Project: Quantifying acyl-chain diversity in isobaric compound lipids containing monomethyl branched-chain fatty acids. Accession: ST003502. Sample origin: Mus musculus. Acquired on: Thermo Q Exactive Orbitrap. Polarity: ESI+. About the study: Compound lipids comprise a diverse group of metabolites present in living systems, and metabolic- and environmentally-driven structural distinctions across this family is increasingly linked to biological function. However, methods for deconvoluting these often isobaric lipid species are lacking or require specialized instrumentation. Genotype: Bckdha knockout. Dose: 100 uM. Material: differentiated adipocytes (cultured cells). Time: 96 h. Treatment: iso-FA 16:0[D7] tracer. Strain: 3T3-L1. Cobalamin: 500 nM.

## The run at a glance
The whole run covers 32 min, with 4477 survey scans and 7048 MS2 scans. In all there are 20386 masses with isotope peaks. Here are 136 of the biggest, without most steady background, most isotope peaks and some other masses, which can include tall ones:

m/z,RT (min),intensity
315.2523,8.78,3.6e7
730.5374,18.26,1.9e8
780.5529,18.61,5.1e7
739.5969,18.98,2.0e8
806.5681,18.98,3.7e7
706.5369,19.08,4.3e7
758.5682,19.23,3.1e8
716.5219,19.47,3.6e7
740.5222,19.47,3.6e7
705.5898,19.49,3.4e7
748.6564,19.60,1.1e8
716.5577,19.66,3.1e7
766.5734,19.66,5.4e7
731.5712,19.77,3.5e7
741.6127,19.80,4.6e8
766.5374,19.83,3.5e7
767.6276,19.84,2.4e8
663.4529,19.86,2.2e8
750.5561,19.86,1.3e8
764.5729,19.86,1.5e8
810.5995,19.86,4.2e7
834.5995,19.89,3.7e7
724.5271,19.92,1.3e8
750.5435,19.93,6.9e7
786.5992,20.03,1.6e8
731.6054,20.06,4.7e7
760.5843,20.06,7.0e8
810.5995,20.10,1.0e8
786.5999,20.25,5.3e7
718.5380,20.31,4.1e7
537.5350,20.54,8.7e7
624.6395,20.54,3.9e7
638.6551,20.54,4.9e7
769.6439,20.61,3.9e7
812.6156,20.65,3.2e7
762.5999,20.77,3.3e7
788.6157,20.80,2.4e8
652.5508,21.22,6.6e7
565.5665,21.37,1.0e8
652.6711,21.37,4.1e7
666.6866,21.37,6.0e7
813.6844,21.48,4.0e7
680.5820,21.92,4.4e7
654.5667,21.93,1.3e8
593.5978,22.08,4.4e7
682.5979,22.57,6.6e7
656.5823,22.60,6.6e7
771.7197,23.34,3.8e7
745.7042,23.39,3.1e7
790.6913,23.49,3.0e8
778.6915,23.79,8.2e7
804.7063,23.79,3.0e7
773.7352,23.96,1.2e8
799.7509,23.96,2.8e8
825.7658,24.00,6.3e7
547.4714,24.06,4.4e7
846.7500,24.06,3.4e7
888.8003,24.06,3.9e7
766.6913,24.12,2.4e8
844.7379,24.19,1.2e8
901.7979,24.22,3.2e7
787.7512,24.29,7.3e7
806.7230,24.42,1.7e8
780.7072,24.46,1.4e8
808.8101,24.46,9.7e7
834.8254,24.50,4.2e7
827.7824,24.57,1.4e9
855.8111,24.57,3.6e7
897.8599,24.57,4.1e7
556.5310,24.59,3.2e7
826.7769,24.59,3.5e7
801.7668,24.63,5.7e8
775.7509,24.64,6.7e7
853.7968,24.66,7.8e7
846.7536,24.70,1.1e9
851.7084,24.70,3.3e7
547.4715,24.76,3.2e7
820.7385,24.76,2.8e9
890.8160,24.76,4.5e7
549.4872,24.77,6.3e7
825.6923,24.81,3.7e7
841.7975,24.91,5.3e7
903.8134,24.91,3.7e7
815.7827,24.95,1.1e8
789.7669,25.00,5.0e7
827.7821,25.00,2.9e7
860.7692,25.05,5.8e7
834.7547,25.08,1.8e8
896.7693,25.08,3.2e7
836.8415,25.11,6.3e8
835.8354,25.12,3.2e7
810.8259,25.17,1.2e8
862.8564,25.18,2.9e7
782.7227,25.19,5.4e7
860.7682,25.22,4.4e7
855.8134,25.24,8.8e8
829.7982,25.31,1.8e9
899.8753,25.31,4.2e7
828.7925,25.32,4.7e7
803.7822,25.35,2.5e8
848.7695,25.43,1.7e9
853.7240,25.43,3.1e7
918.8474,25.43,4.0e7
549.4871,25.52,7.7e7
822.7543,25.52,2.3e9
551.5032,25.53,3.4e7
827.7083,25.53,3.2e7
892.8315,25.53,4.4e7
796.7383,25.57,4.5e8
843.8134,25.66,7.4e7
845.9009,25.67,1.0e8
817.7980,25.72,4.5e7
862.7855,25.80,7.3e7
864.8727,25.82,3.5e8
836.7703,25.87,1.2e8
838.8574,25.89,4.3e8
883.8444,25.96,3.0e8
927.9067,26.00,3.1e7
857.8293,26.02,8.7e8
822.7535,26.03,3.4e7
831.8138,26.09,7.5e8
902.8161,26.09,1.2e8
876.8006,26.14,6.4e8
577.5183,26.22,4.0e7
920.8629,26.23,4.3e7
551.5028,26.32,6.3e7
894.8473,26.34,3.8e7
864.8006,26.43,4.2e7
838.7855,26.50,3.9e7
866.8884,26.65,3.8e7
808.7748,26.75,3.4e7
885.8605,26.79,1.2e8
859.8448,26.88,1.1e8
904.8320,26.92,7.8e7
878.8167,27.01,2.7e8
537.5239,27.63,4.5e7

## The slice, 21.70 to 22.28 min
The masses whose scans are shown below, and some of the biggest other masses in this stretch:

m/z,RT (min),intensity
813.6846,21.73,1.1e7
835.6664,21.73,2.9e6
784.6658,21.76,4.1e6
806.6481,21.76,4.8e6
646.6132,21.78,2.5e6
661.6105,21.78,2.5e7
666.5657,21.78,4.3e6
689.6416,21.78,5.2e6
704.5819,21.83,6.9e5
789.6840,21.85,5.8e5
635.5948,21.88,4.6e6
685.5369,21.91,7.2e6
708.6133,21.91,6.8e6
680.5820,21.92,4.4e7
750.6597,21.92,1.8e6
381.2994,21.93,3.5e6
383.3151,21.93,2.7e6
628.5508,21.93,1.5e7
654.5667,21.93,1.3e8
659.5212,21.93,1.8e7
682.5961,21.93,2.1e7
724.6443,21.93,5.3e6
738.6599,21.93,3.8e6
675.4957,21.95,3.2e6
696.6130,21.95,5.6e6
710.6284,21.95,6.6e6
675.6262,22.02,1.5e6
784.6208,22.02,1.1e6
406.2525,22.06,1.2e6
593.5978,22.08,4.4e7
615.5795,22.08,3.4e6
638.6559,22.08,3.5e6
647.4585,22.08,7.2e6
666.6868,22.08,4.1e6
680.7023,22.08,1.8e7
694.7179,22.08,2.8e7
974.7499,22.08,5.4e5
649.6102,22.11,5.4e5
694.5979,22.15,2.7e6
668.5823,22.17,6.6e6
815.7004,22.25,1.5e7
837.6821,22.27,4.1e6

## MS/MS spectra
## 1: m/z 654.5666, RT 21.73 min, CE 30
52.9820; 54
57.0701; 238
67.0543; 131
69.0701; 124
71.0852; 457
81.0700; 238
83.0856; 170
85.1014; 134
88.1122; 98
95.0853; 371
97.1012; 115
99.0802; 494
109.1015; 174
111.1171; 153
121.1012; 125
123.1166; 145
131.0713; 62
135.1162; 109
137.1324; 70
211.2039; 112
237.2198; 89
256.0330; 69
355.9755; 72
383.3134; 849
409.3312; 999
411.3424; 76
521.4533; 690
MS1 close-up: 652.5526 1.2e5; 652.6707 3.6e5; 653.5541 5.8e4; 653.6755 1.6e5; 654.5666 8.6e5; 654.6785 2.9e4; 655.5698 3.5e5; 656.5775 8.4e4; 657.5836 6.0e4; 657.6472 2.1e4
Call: triacylglycerol; TG 36:1; C39H72O6; [M+NH4]+.
Peak assignments: 521.4533 = C33H61O4+ | 409.3312 = C25H45O4+ | 383.3134 = C23H43O4+ | 237.2198 = C16H29O+ | 137.1324 = C10H17+ | 135.1162 = C10H15+ | 123.1166 = C9H15+ | 121.1012 = C9H13+ | 111.1171 = C8H15+ | 109.1015 = C8H13+ | 99.0802 = C6H11O+ | 97.1012 = C7H13+ | 95.0853 = C7H11+ | 88.1122 = C5H14N+ | 85.1014 = C6H13+ | 83.0856 = C6H11+ | 81.0700 = C6H9+ | 71.0852 = C5H11+ | 69.0701 = C5H9+ | 67.0543 = C5H7+ | 57.0701 = C4H9+

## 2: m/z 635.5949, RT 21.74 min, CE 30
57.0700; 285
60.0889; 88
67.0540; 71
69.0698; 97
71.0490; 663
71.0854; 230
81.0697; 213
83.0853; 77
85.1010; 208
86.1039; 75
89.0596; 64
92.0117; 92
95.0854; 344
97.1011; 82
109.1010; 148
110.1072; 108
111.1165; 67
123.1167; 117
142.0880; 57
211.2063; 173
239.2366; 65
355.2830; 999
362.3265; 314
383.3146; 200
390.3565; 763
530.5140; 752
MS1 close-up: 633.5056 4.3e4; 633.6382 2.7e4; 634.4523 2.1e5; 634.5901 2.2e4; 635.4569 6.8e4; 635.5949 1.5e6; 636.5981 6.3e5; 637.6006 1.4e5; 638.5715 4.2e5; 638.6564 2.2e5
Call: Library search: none. No formula scored well. Fragments with one fitting formula: 123.1167 C9H15+, 111.1165 C8H15+, 109.1010 C8H13+, 97.1011 C7H13+, 95.0854 C7H11+, 89.0596 C4H9O2+, 85.1010 C6H13+, 83.0853 C6H11+, 81.0697 C6H9+, 71.0854 C5H11+, 71.0490 C4H7O+, 69.0698 C5H9+, 67.0540 C5H7+, 57.0700 C4H9+.

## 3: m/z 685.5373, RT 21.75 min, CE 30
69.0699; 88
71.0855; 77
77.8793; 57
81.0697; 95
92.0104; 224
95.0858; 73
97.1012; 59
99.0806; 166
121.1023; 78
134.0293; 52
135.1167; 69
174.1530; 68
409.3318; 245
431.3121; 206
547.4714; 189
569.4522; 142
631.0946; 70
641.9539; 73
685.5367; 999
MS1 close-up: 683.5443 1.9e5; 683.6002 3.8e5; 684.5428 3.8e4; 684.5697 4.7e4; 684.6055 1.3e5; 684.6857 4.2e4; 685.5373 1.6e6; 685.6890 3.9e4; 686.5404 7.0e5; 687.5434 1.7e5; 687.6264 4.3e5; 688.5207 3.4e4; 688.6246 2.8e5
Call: Best ion formula, uncertain: C41H74NaO6+.
Peak assignments: 685.5367 = C41H74NaO6+ (precursor) | 569.4522 = C35H62NaO4+ | 547.4714 = C35H63O4+ | 431.3121 = C25H44NaO4+ | 409.3318 = C25H45O4+ | 135.1167 = C10H15+ | 99.0806 = C6H11O+ | 97.1012 = C7H13+ | 95.0858 = C7H11+ | 81.0697 = C6H9+ | 71.0855 = C5H11+ | 69.0699 = C5H9+

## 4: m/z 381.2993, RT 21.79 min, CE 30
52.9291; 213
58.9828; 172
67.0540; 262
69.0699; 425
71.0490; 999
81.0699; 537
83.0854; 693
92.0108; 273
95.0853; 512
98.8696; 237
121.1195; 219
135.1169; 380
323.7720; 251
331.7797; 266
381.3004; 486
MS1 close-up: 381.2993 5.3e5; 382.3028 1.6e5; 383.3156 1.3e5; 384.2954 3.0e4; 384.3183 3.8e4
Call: Composition C23H41O4+; not identified further. May be an in-source fragment.
Peak assignments: 381.3004 = C23H41O4+ (precursor) | 135.1169 = C10H15+ | 95.0853 = C7H11+ | 83.0854 = C6H11+ | 81.0699 = C6H9+ | 71.0490 = C4H7O+ | 69.0699 = C5H9+ | 67.0540 = C5H7+

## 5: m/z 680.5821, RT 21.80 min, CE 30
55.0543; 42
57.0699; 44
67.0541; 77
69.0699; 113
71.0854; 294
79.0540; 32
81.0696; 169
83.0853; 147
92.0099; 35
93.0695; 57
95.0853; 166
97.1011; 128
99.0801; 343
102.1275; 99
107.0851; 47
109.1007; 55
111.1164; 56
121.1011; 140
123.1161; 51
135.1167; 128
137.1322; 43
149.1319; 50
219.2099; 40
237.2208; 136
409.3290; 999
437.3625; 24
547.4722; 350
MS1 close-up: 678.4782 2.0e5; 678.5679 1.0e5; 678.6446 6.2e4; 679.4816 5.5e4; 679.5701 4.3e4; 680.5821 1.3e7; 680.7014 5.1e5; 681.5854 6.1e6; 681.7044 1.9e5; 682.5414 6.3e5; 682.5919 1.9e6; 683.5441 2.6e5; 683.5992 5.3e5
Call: Lipid: TG 38:2 (C41H74O6, [M+NH4]+).
Peak assignments: 547.4722 = C35H63O4+ | 409.3290 = C25H45O4+ | 237.2208 = C16H29O+ | 219.2099 = C16H27+ | 149.1319 = C11H17+ | 137.1322 = C10H17+ | 135.1167 = C10H15+ | 123.1161 = C9H15+ | 121.1011 = C9H13+ | 111.1164 = C8H15+ | 109.1007 = C8H13+ | 107.0851 = C8H11+ | 102.1275 = C6H16N+ | 99.0801 = C6H11O+ | 97.1011 = C7H13+ | 95.0853 = C7H11+ | 93.0695 = C7H9+ | 83.0853 = C6H11+ | 81.0696 = C6H9+ | 71.0854 = C5H11+ | 69.0699 = C5H9+ | 67.0541 = C5H7+ | 57.0699 = C4H9+ | 55.0543 = C4H7+

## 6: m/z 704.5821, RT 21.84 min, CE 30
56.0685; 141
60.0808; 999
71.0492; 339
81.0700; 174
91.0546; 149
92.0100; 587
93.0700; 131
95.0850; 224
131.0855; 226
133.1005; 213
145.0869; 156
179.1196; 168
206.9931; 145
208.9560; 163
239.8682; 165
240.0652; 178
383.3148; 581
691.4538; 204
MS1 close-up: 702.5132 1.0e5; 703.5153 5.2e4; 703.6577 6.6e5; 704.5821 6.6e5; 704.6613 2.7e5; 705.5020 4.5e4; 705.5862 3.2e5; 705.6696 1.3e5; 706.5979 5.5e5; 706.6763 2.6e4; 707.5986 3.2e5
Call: Best ion formula, uncertain: C43H78NO6+.
Peak assignments: 383.3148 = C23H43O4+ | 133.1005 = C10H13+ | 131.0855 = C10H11+ | 95.0850 = C7H11+ | 93.0700 = C7H9+ | 91.0546 = C7H7+ | 81.0700 = C6H9+ | 71.0492 = C4H7O+

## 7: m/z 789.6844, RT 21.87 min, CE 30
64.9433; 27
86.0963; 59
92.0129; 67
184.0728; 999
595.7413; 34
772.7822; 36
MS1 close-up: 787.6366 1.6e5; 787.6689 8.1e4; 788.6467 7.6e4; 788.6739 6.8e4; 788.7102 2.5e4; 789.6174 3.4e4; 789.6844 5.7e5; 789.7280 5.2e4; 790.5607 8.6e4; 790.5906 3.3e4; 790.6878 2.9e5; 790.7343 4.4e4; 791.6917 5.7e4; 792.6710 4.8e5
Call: sphingomyelin; SM 40:0;O2; C45H93N2O6P; [M+H]+. Sum composition; the individual chains are not resolved.
Peak assignments: 184.0728 = C5H15NO4P+ | 86.0963 = C5H12N+

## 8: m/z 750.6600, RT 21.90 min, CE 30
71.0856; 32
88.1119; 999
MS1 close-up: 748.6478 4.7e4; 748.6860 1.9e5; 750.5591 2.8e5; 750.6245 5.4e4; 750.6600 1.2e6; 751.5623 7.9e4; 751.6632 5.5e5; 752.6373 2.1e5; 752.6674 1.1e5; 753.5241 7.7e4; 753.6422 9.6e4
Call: Best ion formula, uncertain: C46H88NO6+.
Peak assignments: 88.1119 = C5H14N+

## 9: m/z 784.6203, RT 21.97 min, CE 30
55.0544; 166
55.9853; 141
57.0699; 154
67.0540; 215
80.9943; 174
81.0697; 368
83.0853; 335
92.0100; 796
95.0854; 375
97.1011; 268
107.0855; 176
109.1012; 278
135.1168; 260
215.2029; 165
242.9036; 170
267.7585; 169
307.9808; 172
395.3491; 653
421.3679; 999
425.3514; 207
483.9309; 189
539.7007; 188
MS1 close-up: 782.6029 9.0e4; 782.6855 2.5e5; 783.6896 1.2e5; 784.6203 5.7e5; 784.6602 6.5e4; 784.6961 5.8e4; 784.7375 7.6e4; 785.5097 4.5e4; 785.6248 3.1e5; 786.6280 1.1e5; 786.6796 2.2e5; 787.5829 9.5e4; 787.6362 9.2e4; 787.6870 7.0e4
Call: Composition C45H87NO7P+; not identified further. Likely class: Glycerophospholipids.
Peak assignments: 421.3679 = C27H49O3+ | 135.1168 = C10H15+ | 109.1012 = C8H13+ | 107.0855 = C8H11+ | 97.1011 = C7H13+ | 95.0854 = C7H11+ | 83.0853 = C6H11+ | 81.0697 = C6H9+ | 67.0540 = C5H7+ | 57.0699 = C4H9+ | 55.0544 = C4H7+

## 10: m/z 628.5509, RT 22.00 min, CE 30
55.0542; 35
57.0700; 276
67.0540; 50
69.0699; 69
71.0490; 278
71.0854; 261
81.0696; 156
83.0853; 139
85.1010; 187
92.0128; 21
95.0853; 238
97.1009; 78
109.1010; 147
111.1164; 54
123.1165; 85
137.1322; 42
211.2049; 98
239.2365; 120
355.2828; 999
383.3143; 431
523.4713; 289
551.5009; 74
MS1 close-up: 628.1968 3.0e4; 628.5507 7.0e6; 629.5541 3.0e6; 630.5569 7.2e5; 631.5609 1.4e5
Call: Ion C37H74NO6+, likely [M+NH4]+ of C37H70O6; structure open. Likely class: Glycerolipids.
Peak assignments: 551.5009 = C35H67O4+ (loss of C2H7NO2) | 523.4713 = C33H63O4+ | 383.3143 = C23H43O4+ | 355.2828 = C21H39O4+ | 239.2365 = C16H31O+ | 211.2049 = C14H27O+ | 137.1322 = C10H17+ | 123.1165 = C9H15+ | 111.1164 = C8H15+ | 109.1010 = C8H13+ | 97.1009 = C7H13+ | 95.0853 = C7H11+ | 85.1010 = C6H13+ | 83.0853 = C6H11+ | 81.0696 = C6H9+ | 71.0854 = C5H11+ | 71.0490 = C4H7O+ | 69.0699 = C5H9+ | 67.0540 = C5H7+ | 57.0700 = C4H9+

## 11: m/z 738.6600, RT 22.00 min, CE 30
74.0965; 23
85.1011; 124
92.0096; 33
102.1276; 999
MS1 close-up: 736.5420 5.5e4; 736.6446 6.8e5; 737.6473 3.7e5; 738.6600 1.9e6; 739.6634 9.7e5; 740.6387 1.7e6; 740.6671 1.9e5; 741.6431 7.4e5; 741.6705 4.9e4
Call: Precursor ion composition C45H88NO6+; no structure assigned.
Peak assignments: 85.1011 = C6H13+

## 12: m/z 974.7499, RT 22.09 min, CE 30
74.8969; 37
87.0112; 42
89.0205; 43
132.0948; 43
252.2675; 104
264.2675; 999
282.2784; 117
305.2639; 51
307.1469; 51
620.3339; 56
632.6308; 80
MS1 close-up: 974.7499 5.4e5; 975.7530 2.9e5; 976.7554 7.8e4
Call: Ion C54H104NO13+, likely [M+H]+ of C54H103NO13; structure open. Likely class: Sphingolipids.
Peak assignments: 632.6308 = C42H82NO2+ | 307.1469 = C24H19+ | 282.2784 = C18H36NO+ | 264.2675 = C18H34N+ | 252.2675 = C17H34N+

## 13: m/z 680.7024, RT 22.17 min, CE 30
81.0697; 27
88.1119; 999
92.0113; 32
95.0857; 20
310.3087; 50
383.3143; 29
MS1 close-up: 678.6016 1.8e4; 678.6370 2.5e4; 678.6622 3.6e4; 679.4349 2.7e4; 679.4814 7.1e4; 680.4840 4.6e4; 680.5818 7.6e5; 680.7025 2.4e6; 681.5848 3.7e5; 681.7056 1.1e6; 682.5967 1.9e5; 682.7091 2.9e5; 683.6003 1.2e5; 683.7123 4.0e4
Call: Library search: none. Candidate ion formulas, none certain: C43H90N3O2+ 0.50. Fragments with one fitting formula: 88.1119 C5H14N+.

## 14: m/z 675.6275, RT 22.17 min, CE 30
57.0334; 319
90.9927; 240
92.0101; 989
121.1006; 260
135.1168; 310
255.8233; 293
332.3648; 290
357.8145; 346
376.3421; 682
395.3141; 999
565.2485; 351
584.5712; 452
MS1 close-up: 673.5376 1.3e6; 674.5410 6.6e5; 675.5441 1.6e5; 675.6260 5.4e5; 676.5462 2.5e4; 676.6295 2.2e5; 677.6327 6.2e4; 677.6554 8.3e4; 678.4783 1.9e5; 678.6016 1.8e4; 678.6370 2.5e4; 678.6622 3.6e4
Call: Best ion formula, uncertain: C44H83O4+.
Peak assignments: 395.3141 = C24H43O4+ | 135.1168 = C10H15+ | 121.1006 = C9H13+ | 57.0334 = C3H5O+

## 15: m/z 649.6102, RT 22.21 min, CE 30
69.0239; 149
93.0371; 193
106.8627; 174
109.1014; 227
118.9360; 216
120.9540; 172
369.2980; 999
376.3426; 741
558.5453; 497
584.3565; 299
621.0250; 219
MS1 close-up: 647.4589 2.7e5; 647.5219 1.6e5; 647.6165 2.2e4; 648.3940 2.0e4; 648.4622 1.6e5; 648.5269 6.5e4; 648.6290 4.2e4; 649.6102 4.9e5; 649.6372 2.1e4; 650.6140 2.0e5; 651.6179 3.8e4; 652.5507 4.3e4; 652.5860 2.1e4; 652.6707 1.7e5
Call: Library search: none. No formula scored well. Neutral losses: C3H9NO2 to 558.5453. Fragments with one fitting formula: 109.1014 C8H13+.

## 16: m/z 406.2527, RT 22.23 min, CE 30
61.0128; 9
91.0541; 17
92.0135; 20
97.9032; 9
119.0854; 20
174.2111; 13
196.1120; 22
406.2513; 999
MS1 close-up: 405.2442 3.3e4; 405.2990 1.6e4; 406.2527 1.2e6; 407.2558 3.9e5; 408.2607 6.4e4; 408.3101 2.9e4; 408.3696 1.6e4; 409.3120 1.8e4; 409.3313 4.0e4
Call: [M+H]+ of C30H31N; probably diAMS, CC(C)(c1ccccc1)c1ccc(Nc2ccc(C(C)(C)c3ccccc3)cc2)cc1 or a near isomer. Likely class: Benzene and substituted derivatives.
Structure candidates for C30H31N [M+H]+, most likely first: diAMS, CC(C)(c1ccccc1)c1ccc(Nc2ccc(C(C)(C)c3ccccc3)cc2)cc1, p=0.33 | other, p=0.67
Peak assignments: 406.2513 = C30H32N+ (precursor) | 196.1120 = C14H14N+ | 119.0854 = C9H11+ | 91.0541 = C7H7+

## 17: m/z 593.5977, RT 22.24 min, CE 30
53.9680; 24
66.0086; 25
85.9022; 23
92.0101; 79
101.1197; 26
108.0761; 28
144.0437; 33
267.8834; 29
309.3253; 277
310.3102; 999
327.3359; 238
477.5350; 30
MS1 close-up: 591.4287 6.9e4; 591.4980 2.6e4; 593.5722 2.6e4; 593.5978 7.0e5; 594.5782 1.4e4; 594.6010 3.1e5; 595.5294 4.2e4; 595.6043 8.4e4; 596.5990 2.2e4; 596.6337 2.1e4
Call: [M+H]+ of C38H76N2O2; probably CCCCCCCCCCCCCCCCCC(=O)NCCNC(=O)CCCCCCCCCCCCCCCCC or a near isomer. Likely class: Fatty Acyls.
Peak assignments: 327.3359 = C20H43N2O+ | 310.3102 = C20H40NO+ | 309.3253 = C20H41N2+

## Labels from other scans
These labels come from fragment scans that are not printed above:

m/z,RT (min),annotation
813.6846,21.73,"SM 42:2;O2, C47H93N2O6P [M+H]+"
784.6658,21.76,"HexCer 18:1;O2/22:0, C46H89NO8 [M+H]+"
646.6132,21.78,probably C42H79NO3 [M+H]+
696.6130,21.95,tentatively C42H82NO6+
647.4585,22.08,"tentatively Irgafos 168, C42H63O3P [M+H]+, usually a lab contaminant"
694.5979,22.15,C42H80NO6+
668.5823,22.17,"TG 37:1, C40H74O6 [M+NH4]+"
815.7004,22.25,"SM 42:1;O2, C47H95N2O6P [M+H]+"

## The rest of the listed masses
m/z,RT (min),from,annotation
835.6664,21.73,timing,probably [M+Na]+ of the molecule that gives 813.6846 (SM 42:2;O2)
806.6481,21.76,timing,probably [M+Na]+ of the molecule that gives 784.6658 (HexCer 18:1;O2/22:0)
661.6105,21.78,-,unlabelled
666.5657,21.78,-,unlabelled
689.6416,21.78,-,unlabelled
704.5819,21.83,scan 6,tentatively C43H78NO6+
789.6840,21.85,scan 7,"SM 40:0;O2, C45H93N2O6P [M+H]+"
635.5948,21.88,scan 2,unlabelled
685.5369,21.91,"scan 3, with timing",probably [M+Na]+ of the molecule that gives 680.5820 (TG 38:2)
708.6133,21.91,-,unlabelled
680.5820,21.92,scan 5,"TG 38:2, C41H74O6 [M+NH4]+"
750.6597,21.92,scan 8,tentatively C46H88NO6+
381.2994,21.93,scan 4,C23H41O4+
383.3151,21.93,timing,probably an in-source fragment of the molecule that gives 628.5508 (C37H70O6)
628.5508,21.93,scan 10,probably C37H70O6 [M+NH4]+
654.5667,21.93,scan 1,"TG 36:1, C39H72O6 [M+NH4]+"
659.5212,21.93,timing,probably [M+Na]+ of the molecule that gives 654.5667 (TG 36:1)
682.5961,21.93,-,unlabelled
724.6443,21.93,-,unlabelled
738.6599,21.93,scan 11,C45H88NO6+
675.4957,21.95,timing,probably [M+K]+ of the molecule that gives 654.5667 (TG 36:1)
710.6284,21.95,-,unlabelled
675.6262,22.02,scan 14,tentatively C44H83O4+
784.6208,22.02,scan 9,C45H87NO7P+
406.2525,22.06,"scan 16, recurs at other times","likely diAMS or an isomer, C30H31N [M+H]+, usually a lab contaminant (perhaps background, or a peak's tail)"
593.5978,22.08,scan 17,"likely CCCCCCCCCCCCCCCCCC(=O)NCCNC(=O)CCCCCCCCCCCCCCCCC or an isomer, C38H76N2O2 [M+H]+, usually a lab contaminant"
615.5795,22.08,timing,"probably [M+Na]+ of the molecule that gives 593.5978 (C38H76N2O2), usually a lab contaminant"
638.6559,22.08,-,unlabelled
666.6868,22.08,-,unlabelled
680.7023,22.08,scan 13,unlabelled
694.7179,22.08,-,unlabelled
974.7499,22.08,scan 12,probably C54H103NO13 [M+H]+
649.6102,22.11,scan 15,unlabelled
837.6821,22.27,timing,probably [M+Na]+ of the molecule that gives 815.7004 (SM 42:1;O2)

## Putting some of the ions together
- At 21.73 min, 2 masses probably come from one molecule, SM 42:2;O2 (C47H93N2O6P): 813.6846 [M+H]+ and 835.6664 [M+Na]+.
- At 21.76 min, 2 masses probably come from one molecule, HexCer 18:1;O2/22:0 (C46H89NO8): 784.6658 [M+H]+ and 806.6481 [M+Na]+.
- At 21.92 min, 2 masses probably come from one molecule, TG 38:2 (C41H74O6): 680.5820 [M+NH4]+ and 685.5369 [M+Na]+.
- At 21.93 min, 3 masses probably come from one molecule, TG 36:1 (C39H72O6): 654.5667 [M+NH4]+, 659.5212 [M+Na]+ and 675.4957 [M+K]+.
- At 21.93 min, 2 masses probably come from one molecule, C37H70O6: 628.5508 [M+NH4]+ and 383.3151 fragment.
- At 22.08 min, 2 masses probably come from one molecule, likely CCCCCCCCCCCCCCCCCC(=O)NCCNC(=O)CCCCCCCCCCCCCCCCC or an isomer (C38H76N2O2), usually a lab contaminant: 593.5978 [M+H]+ and 615.5795 [M+Na]+.
- At 22.25 min, 2 masses probably come from one molecule, SM 42:1;O2 (C47H95N2O6P): 815.7004 [M+H]+ and 837.6821 [M+Na]+.